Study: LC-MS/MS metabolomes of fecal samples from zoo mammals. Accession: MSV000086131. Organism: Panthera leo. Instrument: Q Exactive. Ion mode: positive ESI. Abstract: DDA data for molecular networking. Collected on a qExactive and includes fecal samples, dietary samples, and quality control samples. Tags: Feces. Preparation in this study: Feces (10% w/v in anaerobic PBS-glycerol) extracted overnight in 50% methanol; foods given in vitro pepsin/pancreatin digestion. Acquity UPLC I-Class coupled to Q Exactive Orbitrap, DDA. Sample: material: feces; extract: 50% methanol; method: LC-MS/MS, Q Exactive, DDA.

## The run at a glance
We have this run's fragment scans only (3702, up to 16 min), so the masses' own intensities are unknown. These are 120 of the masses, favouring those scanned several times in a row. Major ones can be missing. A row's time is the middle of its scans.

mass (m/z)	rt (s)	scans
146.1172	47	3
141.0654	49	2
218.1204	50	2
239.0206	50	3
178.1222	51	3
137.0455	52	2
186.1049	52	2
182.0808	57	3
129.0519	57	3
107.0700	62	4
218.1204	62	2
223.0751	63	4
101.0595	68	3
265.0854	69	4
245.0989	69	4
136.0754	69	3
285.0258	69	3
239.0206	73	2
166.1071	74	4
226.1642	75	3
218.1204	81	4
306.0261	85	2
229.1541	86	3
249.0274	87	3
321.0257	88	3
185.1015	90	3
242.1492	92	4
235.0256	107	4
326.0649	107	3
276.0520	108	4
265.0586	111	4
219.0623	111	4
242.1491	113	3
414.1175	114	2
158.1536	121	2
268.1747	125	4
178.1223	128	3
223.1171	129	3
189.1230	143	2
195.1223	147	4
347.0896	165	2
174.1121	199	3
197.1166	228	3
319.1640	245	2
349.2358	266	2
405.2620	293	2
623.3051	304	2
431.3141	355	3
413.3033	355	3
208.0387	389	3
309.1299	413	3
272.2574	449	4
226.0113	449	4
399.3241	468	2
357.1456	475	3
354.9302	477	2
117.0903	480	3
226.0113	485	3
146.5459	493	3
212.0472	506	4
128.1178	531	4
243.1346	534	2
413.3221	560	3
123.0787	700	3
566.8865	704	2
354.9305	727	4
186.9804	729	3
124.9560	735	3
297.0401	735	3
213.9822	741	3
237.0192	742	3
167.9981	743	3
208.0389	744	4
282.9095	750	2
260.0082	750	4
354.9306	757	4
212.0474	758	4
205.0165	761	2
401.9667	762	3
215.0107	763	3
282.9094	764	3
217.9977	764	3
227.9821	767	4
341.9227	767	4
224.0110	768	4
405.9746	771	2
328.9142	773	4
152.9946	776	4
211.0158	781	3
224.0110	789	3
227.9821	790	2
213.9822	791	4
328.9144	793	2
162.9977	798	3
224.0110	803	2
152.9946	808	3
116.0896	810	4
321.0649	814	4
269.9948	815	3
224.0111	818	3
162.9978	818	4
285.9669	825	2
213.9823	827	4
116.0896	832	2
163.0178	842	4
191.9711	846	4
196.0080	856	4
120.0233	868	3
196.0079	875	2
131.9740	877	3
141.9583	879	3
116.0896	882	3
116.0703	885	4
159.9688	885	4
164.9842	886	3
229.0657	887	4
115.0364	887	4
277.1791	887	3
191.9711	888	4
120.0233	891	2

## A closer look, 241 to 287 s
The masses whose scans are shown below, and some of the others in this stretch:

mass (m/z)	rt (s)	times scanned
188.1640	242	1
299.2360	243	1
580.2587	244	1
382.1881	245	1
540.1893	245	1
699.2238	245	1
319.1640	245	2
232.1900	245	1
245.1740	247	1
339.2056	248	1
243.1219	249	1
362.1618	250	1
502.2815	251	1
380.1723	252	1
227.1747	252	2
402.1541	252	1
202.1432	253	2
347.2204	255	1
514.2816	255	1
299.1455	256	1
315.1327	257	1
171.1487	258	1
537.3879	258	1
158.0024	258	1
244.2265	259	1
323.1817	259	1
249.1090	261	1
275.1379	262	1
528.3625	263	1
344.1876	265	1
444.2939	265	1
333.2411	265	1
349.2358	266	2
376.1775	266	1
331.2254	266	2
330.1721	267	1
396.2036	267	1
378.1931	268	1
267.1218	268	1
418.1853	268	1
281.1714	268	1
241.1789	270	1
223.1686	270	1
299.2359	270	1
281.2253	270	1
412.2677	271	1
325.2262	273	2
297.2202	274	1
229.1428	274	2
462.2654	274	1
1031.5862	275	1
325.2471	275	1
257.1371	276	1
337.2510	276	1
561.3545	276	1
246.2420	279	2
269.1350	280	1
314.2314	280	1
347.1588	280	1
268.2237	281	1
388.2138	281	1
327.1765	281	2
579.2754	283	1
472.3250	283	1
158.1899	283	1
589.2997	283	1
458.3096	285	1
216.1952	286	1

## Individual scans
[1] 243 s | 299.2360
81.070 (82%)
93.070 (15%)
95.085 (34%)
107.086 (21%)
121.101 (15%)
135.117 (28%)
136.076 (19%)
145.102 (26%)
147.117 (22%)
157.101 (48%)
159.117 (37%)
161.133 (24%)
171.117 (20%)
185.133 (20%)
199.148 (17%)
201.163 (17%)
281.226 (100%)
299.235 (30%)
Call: Composition C21H31O+; not identified further. Estimated probability 1.00.
Peaks:
  81.070 C6H9+
  93.070 C7H9+
  95.085 C7H11+
  107.086 C8H11+
  121.101 C9H13+
  135.117 C10H15+
  145.102 C11H13+
  147.117 C11H15+
  157.101 C12H13+
  159.117 C12H15+
  161.133 C12H17+
  171.117 C13H15+
  185.133 C14H17+
  199.148 C15H19+
  201.163 C15H21+ (C6H10O lost)
  281.226 C21H29+ (H2O lost)
  299.235 C21H31O+ (precursor)

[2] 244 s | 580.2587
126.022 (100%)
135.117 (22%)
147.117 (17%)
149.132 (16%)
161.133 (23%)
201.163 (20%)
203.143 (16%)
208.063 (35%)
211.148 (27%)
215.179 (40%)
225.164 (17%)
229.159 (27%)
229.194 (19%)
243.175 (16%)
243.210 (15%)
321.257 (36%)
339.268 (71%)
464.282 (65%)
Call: Level 3: C26H45NO9S2 | [M+H]+ | C1(O)CC2C(CCC3CC(OS(=O)(=O)O)CCC32C)C2CCC(C(C)CCC(=O)NCCS(=O)(=O)O)C12C or isomer The isomer CC(CCC(=O)NCCS(=O)(=O)O)C1CCC2C3C(O)CC4CC(OS(=O)(=O)O)CCC4(C)C3CCC12C fits about as well.
Peaks:
  126.022 C2H8NO3S+
  135.117 C10H15+
  147.117 C11H15+
  149.132 C11H17+
  161.133 C12H17+
  201.163 C15H21+
  203.143 C14H19O+
  208.063 C7H14NO4S+
  211.148 C16H19+
  215.179 C16H23+
  225.164 C17H21+
  229.159 C16H21O+
  229.194 C17H25+
  243.175 C17H23O+
  243.210 C18H27+
  321.257 C24H33+
  339.268 C24H35O+

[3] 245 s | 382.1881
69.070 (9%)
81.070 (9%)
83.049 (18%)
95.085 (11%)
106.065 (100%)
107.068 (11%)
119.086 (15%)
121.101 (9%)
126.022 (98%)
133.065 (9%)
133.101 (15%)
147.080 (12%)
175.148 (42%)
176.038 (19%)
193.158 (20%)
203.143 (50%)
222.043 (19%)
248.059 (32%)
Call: Tentative formulas, best first: C16H32NO7S+ 0.30. Small ions: 133.101 C10H13+, 121.101 C9H13+, 119.086 C9H11+, 106.065 C7H8N+, 95.085 C7H11+, 83.049 C5H7O+, 81.070 C6H9+, 69.070 C5H9+.

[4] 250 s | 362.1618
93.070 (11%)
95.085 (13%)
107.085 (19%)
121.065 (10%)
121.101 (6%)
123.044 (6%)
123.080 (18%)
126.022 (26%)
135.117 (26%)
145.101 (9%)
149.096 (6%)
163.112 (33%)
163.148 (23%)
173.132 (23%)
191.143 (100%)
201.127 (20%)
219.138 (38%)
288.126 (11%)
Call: Composition C16H28NO6S+; not identified further. Estimated probability 0.94.
Peaks:
  93.070 C7H9+
  95.085 C7H11+
  107.085 C8H11+
  121.065 C8H9O+
  121.101 C9H13+
  123.044 C7H7O2+
  123.080 C8H11O+
  126.022 C2H8NO3S+
  135.117 C10H15+
  145.101 C11H13+
  149.096 C10H13O+
  163.112 C11H15O+
  163.148 C12H19+
  173.132 C13H17+
  191.143 C13H19O+
  201.127 C14H17O+
  219.138 C14H19O2+
  288.126 C13H22NO4S+ (C3H6O2 lost)

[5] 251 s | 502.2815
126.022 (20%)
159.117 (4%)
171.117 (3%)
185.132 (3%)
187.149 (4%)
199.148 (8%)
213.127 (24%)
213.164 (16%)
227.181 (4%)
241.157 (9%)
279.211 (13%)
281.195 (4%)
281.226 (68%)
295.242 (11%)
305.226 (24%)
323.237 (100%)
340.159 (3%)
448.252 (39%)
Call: Level 3: C25H43NO7S | [M+H]+ | CC(CC(=O)NCCS(=O)(=O)O)C1CCC2C3C(O)CC4CC(O)CCC4(C)C3CC(O)C12C or isomer.
Peaks:
  126.022 C2H8NO3S+
  159.117 C12H15+
  171.117 C13H15+
  185.132 C14H17+
  187.149 C14H19+
  199.148 C15H19+
  213.127 C15H17O+
  213.164 C16H21+
  295.242 C22H31+
  305.226 C23H29+
  323.237 C23H31O+
  448.252 C25H38NO4S+ (3 H2O lost)

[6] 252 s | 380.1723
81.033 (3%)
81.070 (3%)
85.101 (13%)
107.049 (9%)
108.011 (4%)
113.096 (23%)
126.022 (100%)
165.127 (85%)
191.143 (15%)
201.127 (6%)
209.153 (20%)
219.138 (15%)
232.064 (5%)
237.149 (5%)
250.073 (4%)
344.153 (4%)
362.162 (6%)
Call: Ion C16H30NO7S+, likely [M+H]+ of C16H29NO7S; structure open. Estimated probability 0.80.
Peaks:
  85.101 C6H13+
  107.049 C7H7O+
  108.011 C2H6NO2S+
  113.096 C7H13O+
  126.022 C2H8NO3S+
  165.127 C11H17O+
  191.143 C13H19O+
  201.127 C14H17O+
  209.153 C13H21O2+
  219.138 C14H19O2+
  232.064 C9H14NO4S+
  237.149 C14H21O3+
  362.162 C16H28NO6S+ (H2O lost)

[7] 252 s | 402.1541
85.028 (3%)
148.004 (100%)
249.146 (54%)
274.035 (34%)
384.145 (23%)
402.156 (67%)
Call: Elutes with scan 6, and together they fit one molecule, C16H29NO7S, as [M+H]+ there and [M+Na]+ here. That would make the ion C16H29NNaO7S+.
Peaks:
  249.146 C13H22NaO3+
  274.035 C8H13NNaO6S+
  384.145 C16H27NNaO6S+ (H2O lost)
  402.156 C16H29NNaO7S+ (precursor)

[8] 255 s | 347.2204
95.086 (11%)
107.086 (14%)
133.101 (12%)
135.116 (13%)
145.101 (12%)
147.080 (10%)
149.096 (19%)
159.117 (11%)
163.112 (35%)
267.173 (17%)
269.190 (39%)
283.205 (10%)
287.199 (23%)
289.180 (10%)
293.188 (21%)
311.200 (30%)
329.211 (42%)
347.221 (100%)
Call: Composition C21H31O4+; not identified further. Estimated probability 1.00.
Peaks:
  95.086 C7H11+
  107.086 C8H11+
  133.101 C10H13+
  135.116 C10H15+
  145.101 C11H13+
  147.080 C10H11O+
  149.096 C10H13O+
  159.117 C12H15+
  163.112 C11H15O+
  267.173 C19H23O+
  269.190 C19H25O+ (C2H6O3 lost)
  283.205 C20H27O+ (CH2O2 + H2O lost)
  289.180 C18H25O3+ (C3H6O lost)
  311.200 C21H27O2+ (2 H2O lost)
  329.211 C21H29O3+ (H2O lost)
  347.221 C21H31O4+ (precursor)

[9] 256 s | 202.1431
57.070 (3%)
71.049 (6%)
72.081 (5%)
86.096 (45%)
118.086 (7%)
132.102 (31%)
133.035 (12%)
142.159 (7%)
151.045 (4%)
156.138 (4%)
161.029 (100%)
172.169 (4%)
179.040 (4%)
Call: Ion C10H20NO3+, likely [M+H]+ of C10H19NO3; structure open. Some main peaks are unassigned, so the spectrum may be mixed.

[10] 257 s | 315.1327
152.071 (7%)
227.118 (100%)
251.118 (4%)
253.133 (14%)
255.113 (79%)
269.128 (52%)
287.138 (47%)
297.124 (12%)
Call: Ion C17H19N2O4+, likely [M+H]+ of C17H18N2O4; structure open. Estimated probability 0.80.
Peaks:
  152.071 C8H10NO2+
  227.118 C14H15N2O+ (C3H4O3 lost)
  253.133 C16H17N2O+ (CH2O3 lost)
  255.113 C15H15N2O2+ (C2H4O2 lost)
  269.128 C16H17N2O2+ (CH2O2 lost)
  287.138 C16H19N2O3+ (CO lost)
  297.124 C17H17N2O3+ (H2O lost)
Ranked candidates for C17H18N2O4 [M+H]+:
  C=CC1=C(C)C(=O)NC1=Cc1[nH]c(C=O)c(CCC(=O)O)c1C: 27%
  C=CC1=C(C)C(=Cc2[nH]c(C=O)c(CCC(=O)O)c2C)NC1=O: 6%
  not listed: 67%

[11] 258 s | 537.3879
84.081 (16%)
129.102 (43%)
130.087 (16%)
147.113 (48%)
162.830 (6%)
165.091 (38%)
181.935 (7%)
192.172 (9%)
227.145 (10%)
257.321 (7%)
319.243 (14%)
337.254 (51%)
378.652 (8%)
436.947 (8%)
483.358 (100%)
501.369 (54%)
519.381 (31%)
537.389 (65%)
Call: [M+H]+ of C30H52N2O6; best candidate, uncertain: Lys-CA, CC(CCC(=O)NC(CCCCN)C(=O)O)C1CCC2C3C(O)CC4CC(O)CCC4(C)C3CC(O)C12C. Estimated probability 0.53.
Peaks:
  84.081 C5H10N+
  129.102 C6H13N2O+
  130.087 C6H12NO2+
  147.113 C6H15N2O2+
  165.091 C10H13O2+
  483.358 C30H47N2O3+ (3 H2O lost)
  501.369 C30H49N2O4+ (2 H2O lost)
  537.389 C30H53N2O6+ (precursor)
Ranked candidates for C30H52N2O6 [M+H]+:
  Lys-CA, CC(CCC(=O)NC(CCCCN)C(=O)O)C1CCC2C3C(O)CC4CC(O)CCC4(C)C3CC(O)C12C: 53%
  not listed: 47%

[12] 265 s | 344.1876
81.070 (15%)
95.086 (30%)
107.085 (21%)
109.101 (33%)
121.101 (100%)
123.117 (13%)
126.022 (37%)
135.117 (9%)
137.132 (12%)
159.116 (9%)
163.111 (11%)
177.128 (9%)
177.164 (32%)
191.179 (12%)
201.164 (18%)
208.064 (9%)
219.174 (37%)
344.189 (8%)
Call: Ion C17H30NO4S+, likely [M+H]+ of C17H29NO4S; structure open. Estimated probability 0.88.
Peaks:
  81.070 C6H9+
  95.086 C7H11+
  107.085 C8H11+
  109.101 C8H13+
  121.101 C9H13+
  123.117 C9H15+
  126.022 C2H8NO3S+
  135.117 C10H15+
  137.132 C10H17+
  159.116 C12H15+
  163.111 C11H15O+
  177.128 C12H17O+
  177.164 C13H21+
  191.179 C14H23+
  201.164 C15H21+
  208.064 C7H14NO4S+
  219.174 C15H23O+
  344.189 C17H30NO4S+ (precursor)

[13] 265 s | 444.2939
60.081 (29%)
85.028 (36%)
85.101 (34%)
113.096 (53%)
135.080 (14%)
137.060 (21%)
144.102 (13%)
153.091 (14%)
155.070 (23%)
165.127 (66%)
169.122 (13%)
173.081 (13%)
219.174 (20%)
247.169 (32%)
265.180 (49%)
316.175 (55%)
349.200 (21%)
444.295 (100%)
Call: Tentative composition C23H42NO7+. Estimated probability 0.76.
Peaks:
  60.081 C3H10N+
  85.028 C4H5O2+
  85.101 C6H13+
  113.096 C7H13O+
  135.080 C9H11O+
  137.060 C8H9O2+
  144.102 C7H14NO2+
  153.091 C9H13O2+
  155.070 C8H11O3+
  165.127 C11H17O+
  169.122 C10H17O2+
  173.081 C8H13O4+
  219.174 C15H23O+
  265.180 C16H25O3+
  316.175 C15H26NO6+
  349.200 C20H29O5+
  444.295 C23H42NO7+ (precursor)

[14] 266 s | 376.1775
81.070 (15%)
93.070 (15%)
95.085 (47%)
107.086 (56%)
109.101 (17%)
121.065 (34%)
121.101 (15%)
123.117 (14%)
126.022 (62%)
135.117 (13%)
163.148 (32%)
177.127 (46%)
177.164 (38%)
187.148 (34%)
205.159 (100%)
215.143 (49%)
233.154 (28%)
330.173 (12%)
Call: Tentative composition C17H30NO6S+. Estimated probability 0.54.
Peaks:
  81.070 C6H9+
  93.070 C7H9+
  95.085 C7H11+
  107.086 C8H11+
  109.101 C8H13+
  121.065 C8H9O+
  121.101 C9H13+
  123.117 C9H15+
  126.022 C2H8NO3S+
  135.117 C10H15+
  163.148 C12H19+
  177.127 C12H17O+
  177.164 C13H21+
  187.148 C14H19+
  205.159 C14H21O+
  215.143 C15H19O+
  233.154 C15H21O2+
  330.173 C16H28NO4S+ (CH2O2 lost)

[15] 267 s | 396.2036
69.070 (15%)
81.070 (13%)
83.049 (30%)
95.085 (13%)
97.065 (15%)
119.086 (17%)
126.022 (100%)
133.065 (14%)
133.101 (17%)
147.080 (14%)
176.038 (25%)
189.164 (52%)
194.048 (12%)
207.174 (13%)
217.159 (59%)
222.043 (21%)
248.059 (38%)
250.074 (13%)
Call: Tentative formulas, best first: C17H34NO7S+ 0.46. Small ions: 133.101 C10H13+, 119.086 C9H11+, 97.065 C6H9O+, 95.085 C7H11+, 83.049 C5H7O+, 81.070 C6H9+, 69.070 C5H9+.

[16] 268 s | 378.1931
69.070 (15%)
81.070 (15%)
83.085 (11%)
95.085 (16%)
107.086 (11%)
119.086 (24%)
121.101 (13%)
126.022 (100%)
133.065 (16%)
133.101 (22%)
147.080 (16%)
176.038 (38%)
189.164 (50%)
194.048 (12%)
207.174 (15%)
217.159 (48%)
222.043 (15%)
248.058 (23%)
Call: Tentative composition C17H32NO6S+. Estimated probability 0.84.
Peaks:
  69.070 C5H9+
  81.070 C6H9+
  83.085 C6H11+
  95.085 C7H11+
  107.086 C8H11+
  119.086 C9H11+
  121.101 C9H13+
  126.022 C2H8NO3S+
  133.065 C9H9O+
  133.101 C10H13+
  147.080 C10H11O+
  176.038 C6H10NO3S+
  189.164 C14H21+
  194.048 C6H12NO4S+
  207.174 C14H23O+
  217.159 C15H21O+
  222.043 C7H12NO5S+
  248.058 C9H14NO5S+

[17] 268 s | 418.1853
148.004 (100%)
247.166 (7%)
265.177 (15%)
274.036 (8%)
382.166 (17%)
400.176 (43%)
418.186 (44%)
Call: Tentative formulas, best first: C17H33NNaO7S+ 0.65. Top candidate: [M+Na]+ of C17H33NO7S. If C17H33NNaO7S+: assigned product ions: 400.176 C17H31NNaO6S+, 274.036 C8H13NNaO6S+, 265.177 C14H26NaO3+, 247.166 C14H24NaO2+. Mass differences fit H2O to 400.176, 2 H2O to 382.166.

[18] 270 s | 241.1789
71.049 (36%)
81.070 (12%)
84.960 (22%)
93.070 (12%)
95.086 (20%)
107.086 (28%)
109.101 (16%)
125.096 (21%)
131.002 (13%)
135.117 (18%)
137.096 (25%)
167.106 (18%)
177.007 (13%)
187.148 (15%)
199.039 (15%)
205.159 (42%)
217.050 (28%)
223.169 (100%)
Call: Composition C14H25O3+; not identified further. Estimated probability 0.99.
Peaks:
  71.049 C4H7O+
  81.070 C6H9+
  93.070 C7H9+
  95.086 C7H11+
  107.086 C8H11+
  109.101 C8H13+
  125.096 C8H13O+
  135.117 C10H15+
  137.096 C9H13O+
  167.106 C10H15O2+ (C4H10O lost)
  187.148 C14H19+ (3 H2O lost)
  205.159 C14H21O+ (2 H2O lost)
  223.169 C14H23O2+ (H2O lost)

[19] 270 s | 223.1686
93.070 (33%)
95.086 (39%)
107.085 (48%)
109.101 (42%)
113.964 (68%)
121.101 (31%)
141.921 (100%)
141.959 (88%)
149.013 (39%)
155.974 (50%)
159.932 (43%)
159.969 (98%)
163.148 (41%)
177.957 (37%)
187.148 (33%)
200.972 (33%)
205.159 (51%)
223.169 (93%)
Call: Tentative composition C14H23O2+. Some main peaks are unassigned, so the spectrum may be mixed.

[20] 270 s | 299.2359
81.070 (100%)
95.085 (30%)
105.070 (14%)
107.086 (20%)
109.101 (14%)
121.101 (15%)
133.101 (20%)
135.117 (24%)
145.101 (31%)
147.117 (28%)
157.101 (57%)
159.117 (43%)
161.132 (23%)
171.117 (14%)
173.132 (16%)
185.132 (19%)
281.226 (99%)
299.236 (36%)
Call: Composition C21H31O+; not identified further. Estimated probability 1.00. Class: Steroids and steroid derivatives.
Peaks:
  81.070 C6H9+
  95.085 C7H11+
  105.070 C8H9+
  107.086 C8H11+
  109.101 C8H13+
  121.101 C9H13+
  133.101 C10H13+
  135.117 C10H15+
  145.101 C11H13+
  147.117 C11H15+
  157.101 C12H13+
  159.117 C12H15+
  161.132 C12H17+
  171.117 C13H15+
  173.132 C13H17+
  185.132 C14H17+
  281.226 C21H29+ (H2O lost)
  299.236 C21H31O+ (precursor)
Ranked candidates for C21H32O2 [M+H-H2O]+:
  5beta-pregnan-3,20-dione, CC(=O)C1CCC2C3CCC4CC(=O)CCC4(C)C3CCC12C: 13%
  CC(=O)C1CCC2C3CC=C4CCCCC4(C)C3C(O)CC12C: 7%
  CC(=O)C1CCC2C3CCC4CC=CCC4(C)C3CC(O)C12C (in silico): 3%
  not listed: 77%

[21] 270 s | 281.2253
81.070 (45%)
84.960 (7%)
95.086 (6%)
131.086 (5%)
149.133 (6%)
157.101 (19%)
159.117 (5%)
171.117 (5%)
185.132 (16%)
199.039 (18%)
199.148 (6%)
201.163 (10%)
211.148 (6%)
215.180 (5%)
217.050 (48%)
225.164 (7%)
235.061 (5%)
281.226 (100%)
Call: Composition C21H29+; not identified further. Estimated probability 0.92.
Peaks:
  81.070 C6H9+
  95.086 C7H11+
  131.086 C10H11+
  149.133 C11H17+
  157.101 C12H13+
  159.117 C12H15+
  171.117 C13H15+
  185.132 C14H17+ (C7H12 lost)
  199.148 C15H19+ (C6H10 lost)
  201.163 C15H21+ (C6H8 lost)
  211.148 C16H19+ (C5H10 lost)
  215.180 C16H23+ (C5H6 lost)
  225.164 C17H21+ (C4H8 lost)
  281.226 C21H29+ (precursor)

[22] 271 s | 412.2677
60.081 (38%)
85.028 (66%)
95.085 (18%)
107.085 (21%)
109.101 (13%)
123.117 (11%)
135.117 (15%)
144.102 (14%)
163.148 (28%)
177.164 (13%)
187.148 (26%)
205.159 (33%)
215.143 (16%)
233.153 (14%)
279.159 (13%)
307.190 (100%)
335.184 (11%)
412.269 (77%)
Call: Level 3: CAR 15:3;O2 | C22H37NO6 | [M+H]+.
Peaks:
  60.081 C3H10N+
  85.028 C4H5O2+
  95.085 C7H11+
  107.085 C8H11+
  109.101 C8H13+
  123.117 C9H15+
  135.117 C10H15+
  144.102 C7H14NO2+
  163.148 C12H19+
  177.164 C13H21+
  187.148 C14H19+
  205.159 C14H21O+
  215.143 C15H19O+
  233.153 C15H21O2+
  279.159 C16H23O4+
  307.190 C18H27O4+
  412.269 C22H38NO6+ (precursor)

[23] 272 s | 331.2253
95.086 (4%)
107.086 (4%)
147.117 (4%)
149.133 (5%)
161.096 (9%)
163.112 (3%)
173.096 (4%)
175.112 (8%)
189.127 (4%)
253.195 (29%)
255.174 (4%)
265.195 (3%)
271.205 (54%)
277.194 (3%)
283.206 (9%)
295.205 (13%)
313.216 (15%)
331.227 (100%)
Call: Composition C21H31O3+; not identified further. Estimated probability 1.00.
Peaks:
  95.086 C7H11+
  107.086 C8H11+
  147.117 C11H15+
  149.133 C11H17+
  161.096 C11H13O+
  163.112 C11H15O+
  173.096 C12H13O+
  175.112 C12H15O+
  189.127 C13H17O+
  253.195 C19H25+ (C2H6O3 lost)
  255.174 C18H23O+ (C3H8O2 lost)
  265.195 C20H25+
  271.205 C19H27O+ (C2H4O2 lost)
  277.194 C21H25+ (3 H2O lost)
  283.206 C20H27O+ (CH4O2 lost)
  295.205 C21H27O+ (2 H2O lost)
  313.216 C21H29O2+ (H2O lost)
  331.227 C21H31O3+ (precursor)

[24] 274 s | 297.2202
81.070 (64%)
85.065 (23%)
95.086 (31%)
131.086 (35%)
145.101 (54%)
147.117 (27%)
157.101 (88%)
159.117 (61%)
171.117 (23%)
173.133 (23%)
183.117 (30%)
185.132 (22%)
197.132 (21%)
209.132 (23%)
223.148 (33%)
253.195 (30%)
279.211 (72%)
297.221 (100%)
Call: Composition C21H29O+; not identified further. Estimated probability 1.00.
Peaks:
  81.070 C6H9+
  85.065 C5H9O+
  95.086 C7H11+
  131.086 C10H11+
  145.101 C11H13+
  147.117 C11H15+
  157.101 C12H13+
  159.117 C12H15+
  171.117 C13H15+
  173.133 C13H17+
  183.117 C14H15+
  185.132 C14H17+
  197.132 C15H17+
  209.132 C16H17+ (C5H12O lost)
  223.148 C17H19+ (C4H10O lost)
  253.195 C19H25+ (C2H4O lost)
  279.211 C21H27+ (H2O lost)
  297.221 C21H29O+ (precursor)
Ranked candidates:
  CC(=O)C1CCC2C3=CC=C4C=CCCC4(C)C3CCC12C as [M+H]+: 11%
  CC(=O)C1CCC2=C3CC=C4CC(O)CCC4(C)C3CCC21C as [M+H-H2O]+: 9%
  CC(=O)C1CCC2C3C=CC4=CCCCC4(C)C3CC(O)C12C as [M+H-H2O]+: 3%
  not listed: 77%

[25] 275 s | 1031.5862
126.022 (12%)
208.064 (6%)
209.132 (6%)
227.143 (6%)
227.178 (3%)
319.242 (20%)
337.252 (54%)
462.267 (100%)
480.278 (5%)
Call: Composition C52H91N2O14S2+; not identified further. Estimated probability 1.00.
Peaks:
  126.022 C2H8NO3S+
  208.064 C7H14NO4S+
  227.143 C16H19O+
  462.267 C26H40NO4S+
  480.278 C26H42NO5S+

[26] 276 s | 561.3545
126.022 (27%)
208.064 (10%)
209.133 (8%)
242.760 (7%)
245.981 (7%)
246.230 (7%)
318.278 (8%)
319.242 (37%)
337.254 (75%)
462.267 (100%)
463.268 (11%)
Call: Ion C28H53N2O7S+, likely [M+NH4]+ of C28H49NO7S; structure open. Estimated probability 0.93. Class: Steroids and steroid derivatives.
Peaks:
  126.022 C2H8NO3S+
  208.064 C7H14NO4S+
  319.242 C16H35N2O2S+
  462.267 C26H40NO4S+

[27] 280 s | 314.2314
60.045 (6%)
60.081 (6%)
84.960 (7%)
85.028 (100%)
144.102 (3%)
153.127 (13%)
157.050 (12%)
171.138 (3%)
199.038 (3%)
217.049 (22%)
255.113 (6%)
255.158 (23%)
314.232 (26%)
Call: Lipid: CAR 10:1 (C17H31NO4, [M+H]+). Double-bond position and branching are not determined.
Peaks:
  60.045 C2H6NO+
  60.081 C3H10N+
  85.028 C4H5O2+
  153.127 C10H17O+
  157.050 C7H9O4+
  255.158 C14H23O4+ (C3H9N lost)
  314.232 C17H32NO4+ (precursor)

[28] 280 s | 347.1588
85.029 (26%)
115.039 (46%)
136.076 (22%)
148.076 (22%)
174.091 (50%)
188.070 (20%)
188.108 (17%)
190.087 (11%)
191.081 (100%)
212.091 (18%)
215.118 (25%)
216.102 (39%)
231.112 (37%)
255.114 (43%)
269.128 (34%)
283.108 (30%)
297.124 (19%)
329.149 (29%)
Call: Tentative composition C18H23N2O5+. Estimated probability 0.75.
Peaks:
  85.029 C4H5O2+
  115.039 C5H7O3+
  136.076 C8H10NO+
  148.076 C9H10NO+
  174.091 C11H12NO+
  188.070 C11H10NO2+
  188.108 C12H14NO+
  190.087 C11H12NO2+
  191.081 C10H11N2O2+
  212.091 C10H14NO4+
  215.118 C13H15N2O+
  216.102 C13H14NO2+
  269.128 C16H17N2O2+ (C2H6O3 lost)
  283.108 C16H15N2O3+
  329.149 C18H21N2O4+ (H2O lost)

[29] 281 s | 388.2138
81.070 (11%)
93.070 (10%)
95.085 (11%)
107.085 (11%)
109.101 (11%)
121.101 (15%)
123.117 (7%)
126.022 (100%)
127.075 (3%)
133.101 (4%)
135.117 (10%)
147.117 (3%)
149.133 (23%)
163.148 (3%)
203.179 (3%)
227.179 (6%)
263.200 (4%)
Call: Ion C19H34NO5S+, likely [M+H]+ of C19H33NO5S; structure open. Estimated probability 0.70.
Peaks:
  81.070 C6H9+
  93.070 C7H9+
  95.085 C7H11+
  107.085 C8H11+
  109.101 C8H13+
  121.101 C9H13+
  123.117 C9H15+
  126.022 C2H8NO3S+
  133.101 C10H13+
  135.117 C10H15+
  149.133 C11H17+
  227.179 C17H23+
  263.200 C17H27O2+
Ranked candidates for C19H33NO5S [M+H]+:
  CC(=CCCC(C)=CCNCCS(=O)(=O)O)CCC=C(C)CCC(=O)O (in silico): 13%
  not listed: 87%

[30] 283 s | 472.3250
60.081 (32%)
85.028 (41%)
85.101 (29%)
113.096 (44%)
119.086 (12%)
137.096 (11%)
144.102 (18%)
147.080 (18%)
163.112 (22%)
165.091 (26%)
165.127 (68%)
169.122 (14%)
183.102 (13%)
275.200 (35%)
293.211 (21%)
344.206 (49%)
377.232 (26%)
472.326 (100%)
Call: Tentative composition C25H46NO7+. Estimated probability 0.87.
Peaks:
  60.081 C3H10N+
  85.028 C4H5O2+
  85.101 C6H13+
  113.096 C7H13O+
  119.086 C9H11+
  137.096 C9H13O+
  144.102 C7H14NO2+
  147.080 C10H11O+
  163.112 C11H15O+
  165.091 C10H13O2+
  165.127 C11H17O+
  169.122 C10H17O2+
  183.102 C10H15O3+
  293.211 C18H29O3+
  344.206 C17H30NO6+
  377.232 C22H33O5+
  472.326 C25H46NO7+ (precursor)

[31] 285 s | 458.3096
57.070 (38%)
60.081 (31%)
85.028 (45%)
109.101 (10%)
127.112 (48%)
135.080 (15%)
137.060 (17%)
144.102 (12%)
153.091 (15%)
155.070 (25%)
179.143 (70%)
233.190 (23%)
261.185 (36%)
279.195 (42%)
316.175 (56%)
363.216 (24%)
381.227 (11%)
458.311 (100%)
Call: Tentative composition C24H44NO7+. Estimated probability 0.84.
Peaks:
  57.070 C4H9+
  60.081 C3H10N+
  85.028 C4H5O2+
  109.101 C8H13+
  127.112 C8H15O+
  135.080 C9H11O+
  137.060 C8H9O2+
  144.102 C7H14NO2+
  153.091 C9H13O2+
  155.070 C8H11O3+
  179.143 C12H19O+
  233.190 C16H25O+
  279.195 C17H27O3+
  316.175 C15H26NO6+
  363.216 C21H31O5+
  381.227 C21H33O6+
  458.311 C24H44NO7+ (precursor)

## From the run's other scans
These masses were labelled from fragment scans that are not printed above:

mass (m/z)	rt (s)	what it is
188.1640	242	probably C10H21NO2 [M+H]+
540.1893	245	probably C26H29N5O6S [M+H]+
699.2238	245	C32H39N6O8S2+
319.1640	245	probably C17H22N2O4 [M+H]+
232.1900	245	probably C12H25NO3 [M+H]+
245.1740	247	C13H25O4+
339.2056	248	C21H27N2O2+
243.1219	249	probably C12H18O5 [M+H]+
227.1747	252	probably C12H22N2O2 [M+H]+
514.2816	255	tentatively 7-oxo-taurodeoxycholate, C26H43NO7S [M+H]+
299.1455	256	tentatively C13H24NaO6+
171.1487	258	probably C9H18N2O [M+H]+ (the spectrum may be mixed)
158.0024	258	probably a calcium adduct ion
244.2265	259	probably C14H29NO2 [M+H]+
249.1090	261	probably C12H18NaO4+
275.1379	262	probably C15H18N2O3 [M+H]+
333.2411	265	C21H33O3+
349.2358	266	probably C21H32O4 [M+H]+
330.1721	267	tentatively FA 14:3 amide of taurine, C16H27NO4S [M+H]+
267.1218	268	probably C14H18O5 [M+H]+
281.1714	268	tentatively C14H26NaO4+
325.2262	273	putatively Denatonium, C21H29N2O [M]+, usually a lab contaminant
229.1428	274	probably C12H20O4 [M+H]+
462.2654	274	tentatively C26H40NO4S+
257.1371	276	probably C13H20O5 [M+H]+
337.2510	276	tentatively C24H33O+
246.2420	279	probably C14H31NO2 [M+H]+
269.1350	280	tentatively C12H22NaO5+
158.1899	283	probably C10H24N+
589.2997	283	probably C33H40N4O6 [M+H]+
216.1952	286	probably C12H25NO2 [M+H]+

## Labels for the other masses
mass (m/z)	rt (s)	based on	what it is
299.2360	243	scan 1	C21H31O+
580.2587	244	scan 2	tentatively CC(CCC(=O)NCCS(=O)(=O)O)C1CCC2C3CCC4CC(OS(=O)(=O)O)CCC4(C)C3CC(O)C12C or an isomer, C26H45NO9S2 [M+H]+
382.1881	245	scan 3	unlabelled
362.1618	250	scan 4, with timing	probably [M+H-H2O]+ of the molecule that gives 380.1723 (C16H29NO7S)
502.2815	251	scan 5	tentatively CC(CC(=O)NCCS(=O)(=O)O)C1CCC2C3C(O)CC4CC(O)CCC4(C)C3CC(O)C12C or an isomer, C25H43NO7S [M+H]+
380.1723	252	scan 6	probably C16H29NO7S [M+H]+
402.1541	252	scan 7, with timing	probably [M+Na]+ of the molecule that gives 380.1723 (C16H29NO7S)
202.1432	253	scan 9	probably C10H19NO3 [M+H]+ (the spectrum may be mixed)
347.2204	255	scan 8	C21H31O4+
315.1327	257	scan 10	probably C17H18N2O4 [M+H]+
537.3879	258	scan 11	tentatively Lys-CA, C30H52N2O6 [M+H]+
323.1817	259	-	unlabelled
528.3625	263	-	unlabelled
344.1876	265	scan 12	probably C17H29NO4S [M+H]+
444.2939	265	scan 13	tentatively C23H42NO7+
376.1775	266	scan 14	tentatively C17H30NO6S+
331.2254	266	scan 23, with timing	probably [M+H-H2O]+ of the molecule that gives 349.2358 (C21H32O4)
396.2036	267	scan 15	unlabelled
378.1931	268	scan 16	tentatively C17H32NO6S+
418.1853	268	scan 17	unlabelled
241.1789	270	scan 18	C14H25O3+
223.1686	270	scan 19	tentatively C14H23O2+ (the spectrum may be mixed)
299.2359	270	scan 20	C21H31O+
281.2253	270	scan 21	C21H29+
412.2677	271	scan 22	CAR 15:3;O2, C22H37NO6 [M+H]+
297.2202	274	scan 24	C21H29O+
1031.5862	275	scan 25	C52H91N2O14S2+
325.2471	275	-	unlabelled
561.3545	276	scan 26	probably C28H49NO7S [M+NH4]+
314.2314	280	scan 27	CAR 10:1, C17H31NO4 [M+H]+
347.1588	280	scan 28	tentatively C18H23N2O5+
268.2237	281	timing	probably [M+Na]+ of the molecule that gives 246.2420 (C14H31NO2)
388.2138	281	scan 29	probably C19H33NO5S [M+H]+
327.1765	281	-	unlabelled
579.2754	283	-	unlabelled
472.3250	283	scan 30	tentatively C25H46NO7+
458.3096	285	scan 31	tentatively C24H44NO7+

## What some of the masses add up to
- At 252 s, 3 masses probably come from one molecule, C16H29NO7S: 380.1723 [M+H]+, 402.1541 [M+Na]+ and 362.1618 [M+H-H2O]+.
- At 266 s, 2 masses probably come from one molecule, C21H32O4: 349.2358 [M+H]+ and 331.2254 [M+H-H2O]+.
- At 279 s, 2 masses probably come from one molecule, C14H31NO2: 246.2420 [M+H]+ and 268.2237 [M+Na]+.